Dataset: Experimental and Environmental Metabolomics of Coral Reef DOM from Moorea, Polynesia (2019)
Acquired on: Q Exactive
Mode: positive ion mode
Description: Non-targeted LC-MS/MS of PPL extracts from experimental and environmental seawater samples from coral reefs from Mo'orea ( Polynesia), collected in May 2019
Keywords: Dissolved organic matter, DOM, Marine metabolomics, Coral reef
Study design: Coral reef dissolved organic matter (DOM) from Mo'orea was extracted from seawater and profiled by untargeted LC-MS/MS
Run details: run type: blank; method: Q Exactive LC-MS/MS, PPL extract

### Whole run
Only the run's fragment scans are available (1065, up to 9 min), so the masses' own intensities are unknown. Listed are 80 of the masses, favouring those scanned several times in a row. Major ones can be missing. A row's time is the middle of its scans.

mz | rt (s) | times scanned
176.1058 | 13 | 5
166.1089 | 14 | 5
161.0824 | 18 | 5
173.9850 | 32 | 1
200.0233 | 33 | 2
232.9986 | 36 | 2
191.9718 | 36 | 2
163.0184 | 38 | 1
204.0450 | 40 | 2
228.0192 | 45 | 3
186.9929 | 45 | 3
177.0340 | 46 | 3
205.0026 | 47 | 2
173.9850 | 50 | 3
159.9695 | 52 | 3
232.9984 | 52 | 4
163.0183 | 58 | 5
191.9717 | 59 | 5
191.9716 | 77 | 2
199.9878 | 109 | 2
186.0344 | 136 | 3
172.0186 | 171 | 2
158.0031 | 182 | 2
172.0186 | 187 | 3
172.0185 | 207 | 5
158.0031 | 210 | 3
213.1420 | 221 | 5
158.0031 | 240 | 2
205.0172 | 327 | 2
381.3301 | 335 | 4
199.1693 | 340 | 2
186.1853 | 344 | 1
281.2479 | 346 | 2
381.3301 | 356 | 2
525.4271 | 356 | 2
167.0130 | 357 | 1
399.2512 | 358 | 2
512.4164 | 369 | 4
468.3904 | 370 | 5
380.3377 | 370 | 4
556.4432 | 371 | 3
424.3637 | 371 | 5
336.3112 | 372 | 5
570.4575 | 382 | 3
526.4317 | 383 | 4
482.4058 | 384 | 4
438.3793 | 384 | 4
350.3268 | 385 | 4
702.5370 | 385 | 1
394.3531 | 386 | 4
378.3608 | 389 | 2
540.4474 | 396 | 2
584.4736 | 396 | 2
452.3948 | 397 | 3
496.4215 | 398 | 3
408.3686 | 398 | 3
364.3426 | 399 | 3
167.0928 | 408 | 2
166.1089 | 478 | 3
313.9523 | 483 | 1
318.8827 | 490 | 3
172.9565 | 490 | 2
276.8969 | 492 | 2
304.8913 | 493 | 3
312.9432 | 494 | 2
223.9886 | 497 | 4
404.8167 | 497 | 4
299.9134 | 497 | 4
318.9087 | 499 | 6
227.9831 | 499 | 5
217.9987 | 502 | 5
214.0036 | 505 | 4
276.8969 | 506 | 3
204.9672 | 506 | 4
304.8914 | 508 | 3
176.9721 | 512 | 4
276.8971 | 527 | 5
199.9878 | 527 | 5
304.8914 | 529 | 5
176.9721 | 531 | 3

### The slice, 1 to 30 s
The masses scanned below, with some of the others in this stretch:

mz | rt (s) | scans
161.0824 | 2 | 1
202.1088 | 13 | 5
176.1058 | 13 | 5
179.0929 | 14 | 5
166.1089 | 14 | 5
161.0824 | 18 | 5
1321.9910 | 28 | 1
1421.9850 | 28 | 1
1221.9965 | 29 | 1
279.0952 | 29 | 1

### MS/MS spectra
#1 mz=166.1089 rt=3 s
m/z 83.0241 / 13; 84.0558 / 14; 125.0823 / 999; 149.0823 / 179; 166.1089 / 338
Composition C7H12N5+; not identified further.
Fragment ions:
  125.0823 C5H9N4+ loss of C2H3N
  149.0823 C7H9N4+ loss of NH3
  166.1089 C7H12N5+ (precursor)

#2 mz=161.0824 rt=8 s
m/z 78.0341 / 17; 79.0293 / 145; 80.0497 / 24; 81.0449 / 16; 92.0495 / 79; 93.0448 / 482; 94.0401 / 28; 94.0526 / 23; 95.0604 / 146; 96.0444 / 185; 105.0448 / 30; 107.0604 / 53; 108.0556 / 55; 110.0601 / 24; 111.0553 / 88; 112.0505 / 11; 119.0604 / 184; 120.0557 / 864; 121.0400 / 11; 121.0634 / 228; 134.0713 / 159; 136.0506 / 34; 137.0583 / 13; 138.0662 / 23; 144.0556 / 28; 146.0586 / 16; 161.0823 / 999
Composition C8H9N4+; not identified further.
Fragment ions:
  79.0293 C4H3N2+ loss of C4H6N2
  92.0495 C6H6N+ loss of C2H3N3
  93.0448 C5H5N2+ loss of C3H4N2
  95.0604 C5H7N2+ loss of C3H2N2
  107.0604 C6H7N2+ loss of C2H2N2
  108.0556 C5H6N3+ loss of C3H3N
  119.0604 C7H7N2+ loss of CH2N2
  120.0557 C6H6N3+ loss of C2H3N
  121.0634 C6H7N3+•
  134.0713 C7H8N3+ loss of HCN
  161.0823 C8H9N4+ (precursor)

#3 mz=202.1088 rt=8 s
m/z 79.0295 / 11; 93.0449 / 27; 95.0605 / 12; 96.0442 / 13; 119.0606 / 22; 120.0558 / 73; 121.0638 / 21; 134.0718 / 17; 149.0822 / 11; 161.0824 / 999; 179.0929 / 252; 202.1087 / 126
Composition C10H12N5+; not identified further.
Fragment ions:
  120.0558 C6H6N3+ loss of C4H6N2
  161.0824 C8H9N4+ loss of C2H3N
  202.1087 C10H12N5+ (precursor)

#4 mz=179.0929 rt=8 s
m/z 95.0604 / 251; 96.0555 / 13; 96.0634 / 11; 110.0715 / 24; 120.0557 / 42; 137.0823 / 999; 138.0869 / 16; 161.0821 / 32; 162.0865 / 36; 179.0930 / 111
Composition C8H11N4O+; not identified further.
Fragment ions:
  95.0604 C5H7N2+ loss of C3H4N2O
  120.0557 C6H6N3+ loss of C2H5NO
  137.0823 C6H9N4+ loss of C2H2O
  179.0930 C8H11N4O+ (precursor)

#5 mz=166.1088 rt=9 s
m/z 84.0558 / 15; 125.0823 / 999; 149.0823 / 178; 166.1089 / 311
Composition C7H12N5+; not identified further.
Fragment ions:
  125.0823 C5H9N4+ loss of C2H3N
  149.0823 C7H9N4+ loss of NH3
  166.1089 C7H12N5+ (precursor)

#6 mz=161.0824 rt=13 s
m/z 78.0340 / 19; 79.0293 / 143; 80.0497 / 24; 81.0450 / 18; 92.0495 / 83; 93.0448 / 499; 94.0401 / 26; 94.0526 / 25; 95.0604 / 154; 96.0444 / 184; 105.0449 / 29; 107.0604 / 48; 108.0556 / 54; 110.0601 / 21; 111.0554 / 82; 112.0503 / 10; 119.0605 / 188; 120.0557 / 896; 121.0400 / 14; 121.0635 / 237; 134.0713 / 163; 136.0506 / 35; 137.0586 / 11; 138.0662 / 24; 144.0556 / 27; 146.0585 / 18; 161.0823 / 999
Composition C8H9N4+; not identified further.
Fragment ions:
  79.0293 C4H3N2+ loss of C4H6N2
  92.0495 C6H6N+ loss of C2H3N3
  93.0448 C5H5N2+ loss of C3H4N2
  95.0604 C5H7N2+ loss of C3H2N2
  107.0604 C6H7N2+ loss of C2H2N2
  108.0556 C5H6N3+ loss of C3H3N
  119.0605 C7H7N2+ loss of CH2N2
  120.0557 C6H6N3+ loss of C2H3N
  121.0635 C6H7N3+•
  134.0713 C7H8N3+ loss of HCN
  161.0823 C8H9N4+ (precursor)

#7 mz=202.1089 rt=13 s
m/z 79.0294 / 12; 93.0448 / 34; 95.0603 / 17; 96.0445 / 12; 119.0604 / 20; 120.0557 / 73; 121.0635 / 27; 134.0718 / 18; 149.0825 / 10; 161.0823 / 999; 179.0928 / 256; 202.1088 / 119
Composition C10H12N5+; not identified further.
Fragment ions:
  120.0557 C6H6N3+ loss of C4H6N2
  161.0823 C8H9N4+ loss of C2H3N
  202.1088 C10H12N5+ (precursor)

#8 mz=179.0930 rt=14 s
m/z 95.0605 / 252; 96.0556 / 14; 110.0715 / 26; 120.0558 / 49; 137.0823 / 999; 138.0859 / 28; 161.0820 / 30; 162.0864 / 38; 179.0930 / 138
Composition C8H11N4O+; not identified further.
Fragment ions:
  95.0605 C5H7N2+ loss of C3H4N2O
  120.0558 C6H6N3+ loss of C2H5NO
  137.0823 C6H9N4+ loss of C2H2O
  179.0930 C8H11N4O+ (precursor)

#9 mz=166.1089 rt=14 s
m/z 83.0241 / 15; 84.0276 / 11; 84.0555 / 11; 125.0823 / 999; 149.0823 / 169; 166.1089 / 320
Composition C7H12N5+; not identified further.
Fragment ions:
  125.0823 C5H9N4+ loss of C2H3N
  149.0823 C7H9N4+ loss of NH3
  166.1089 C7H12N5+ (precursor)

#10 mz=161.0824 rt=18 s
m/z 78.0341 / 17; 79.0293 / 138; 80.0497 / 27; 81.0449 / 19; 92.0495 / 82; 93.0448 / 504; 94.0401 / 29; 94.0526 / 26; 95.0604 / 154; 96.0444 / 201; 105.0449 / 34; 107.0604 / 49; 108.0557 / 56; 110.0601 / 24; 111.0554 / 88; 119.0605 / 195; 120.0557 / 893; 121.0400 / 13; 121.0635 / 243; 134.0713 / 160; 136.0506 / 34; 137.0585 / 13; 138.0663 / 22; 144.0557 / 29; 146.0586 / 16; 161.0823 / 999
Composition C8H9N4+; not identified further.
Fragment ions:
  79.0293 C4H3N2+ loss of C4H6N2
  92.0495 C6H6N+ loss of C2H3N3
  93.0448 C5H5N2+ loss of C3H4N2
  95.0604 C5H7N2+ loss of C3H2N2
  107.0604 C6H7N2+ loss of C2H2N2
  108.0557 C5H6N3+ loss of C3H3N
  119.0605 C7H7N2+ loss of CH2N2
  120.0557 C6H6N3+ loss of C2H3N
  121.0635 C6H7N3+•
  134.0713 C7H8N3+ loss of HCN
  161.0823 C8H9N4+ (precursor)

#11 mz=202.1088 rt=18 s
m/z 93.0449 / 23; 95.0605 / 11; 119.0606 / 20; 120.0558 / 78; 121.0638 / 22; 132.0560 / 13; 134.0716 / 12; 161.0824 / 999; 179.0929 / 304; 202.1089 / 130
Composition C10H12N5+; not identified further.
Fragment ions:
  120.0558 C6H6N3+ loss of C4H6N2
  161.0824 C8H9N4+ loss of C2H3N
  202.1089 C10H12N5+ (precursor)

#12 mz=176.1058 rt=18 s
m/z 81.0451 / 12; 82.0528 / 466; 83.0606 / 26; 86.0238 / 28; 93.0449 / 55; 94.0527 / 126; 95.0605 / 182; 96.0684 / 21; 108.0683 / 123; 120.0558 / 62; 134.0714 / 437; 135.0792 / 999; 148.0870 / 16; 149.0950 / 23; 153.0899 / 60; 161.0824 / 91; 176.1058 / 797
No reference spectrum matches. Formula: undetermined.

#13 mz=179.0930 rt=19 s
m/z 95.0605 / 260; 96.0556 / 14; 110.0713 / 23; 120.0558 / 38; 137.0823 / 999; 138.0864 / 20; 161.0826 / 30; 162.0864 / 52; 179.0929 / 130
Composition C8H11N4O+; not identified further.
Fragment ions:
  95.0605 C5H7N2+ loss of C3H4N2O
  137.0823 C6H9N4+ loss of C2H2O
  179.0929 C8H11N4O+ (precursor)

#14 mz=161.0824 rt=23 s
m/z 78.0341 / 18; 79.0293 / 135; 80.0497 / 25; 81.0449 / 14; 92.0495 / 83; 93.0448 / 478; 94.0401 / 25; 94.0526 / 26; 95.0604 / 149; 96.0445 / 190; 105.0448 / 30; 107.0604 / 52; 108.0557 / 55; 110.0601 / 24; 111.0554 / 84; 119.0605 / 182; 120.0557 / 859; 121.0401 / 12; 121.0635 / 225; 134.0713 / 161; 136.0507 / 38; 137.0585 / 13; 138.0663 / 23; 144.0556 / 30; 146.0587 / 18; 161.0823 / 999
Composition C8H9N4+; not identified further.
Fragment ions:
  79.0293 C4H3N2+ loss of C4H6N2
  92.0495 C6H6N+ loss of C2H3N3
  93.0448 C5H5N2+ loss of C3H4N2
  95.0604 C5H7N2+ loss of C3H2N2
  107.0604 C6H7N2+ loss of C2H2N2
  108.0557 C5H6N3+ loss of C3H3N
  119.0605 C7H7N2+ loss of CH2N2
  120.0557 C6H6N3+ loss of C2H3N
  121.0635 C6H7N3+•
  134.0713 C7H8N3+ loss of HCN
  161.0823 C8H9N4+ (precursor)

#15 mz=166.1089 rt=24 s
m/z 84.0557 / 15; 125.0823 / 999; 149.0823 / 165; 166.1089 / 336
Composition C7H12N5+; not identified further.
Fragment ions:
  125.0823 C5H9N4+ loss of C2H3N
  149.0823 C7H9N4+ loss of NH3
  166.1089 C7H12N5+ (precursor)

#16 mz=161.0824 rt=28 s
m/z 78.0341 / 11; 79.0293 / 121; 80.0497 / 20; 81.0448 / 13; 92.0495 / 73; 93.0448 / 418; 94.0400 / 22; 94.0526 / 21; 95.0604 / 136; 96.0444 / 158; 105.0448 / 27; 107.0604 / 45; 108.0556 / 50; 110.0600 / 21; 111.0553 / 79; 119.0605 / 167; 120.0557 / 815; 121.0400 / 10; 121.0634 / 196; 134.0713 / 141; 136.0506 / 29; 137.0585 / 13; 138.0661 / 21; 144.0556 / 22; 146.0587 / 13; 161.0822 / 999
Composition C8H9N4+; not identified further.
Fragment ions:
  79.0293 C4H3N2+ loss of C4H6N2
  92.0495 C6H6N+ loss of C2H3N3
  93.0448 C5H5N2+ loss of C3H4N2
  95.0604 C5H7N2+ loss of C3H2N2
  107.0604 C6H7N2+ loss of C2H2N2
  108.0556 C5H6N3+ loss of C3H3N
  119.0605 C7H7N2+ loss of CH2N2
  120.0557 C6H6N3+ loss of C2H3N
  121.0634 C6H7N3+•
  134.0713 C7H8N3+ loss of HCN
  161.0822 C8H9N4+ (precursor)

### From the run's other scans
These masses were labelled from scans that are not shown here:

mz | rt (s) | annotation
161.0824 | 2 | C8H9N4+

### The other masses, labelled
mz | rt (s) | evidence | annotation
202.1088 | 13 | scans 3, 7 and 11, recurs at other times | C10H12N5+ (perhaps background, or a peak's tail)
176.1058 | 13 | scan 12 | no label
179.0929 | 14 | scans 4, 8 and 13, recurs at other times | C8H11N4O+ (perhaps background, or a peak's tail)
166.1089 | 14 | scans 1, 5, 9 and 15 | C7H12N5+
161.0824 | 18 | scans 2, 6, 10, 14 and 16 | C8H9N4+
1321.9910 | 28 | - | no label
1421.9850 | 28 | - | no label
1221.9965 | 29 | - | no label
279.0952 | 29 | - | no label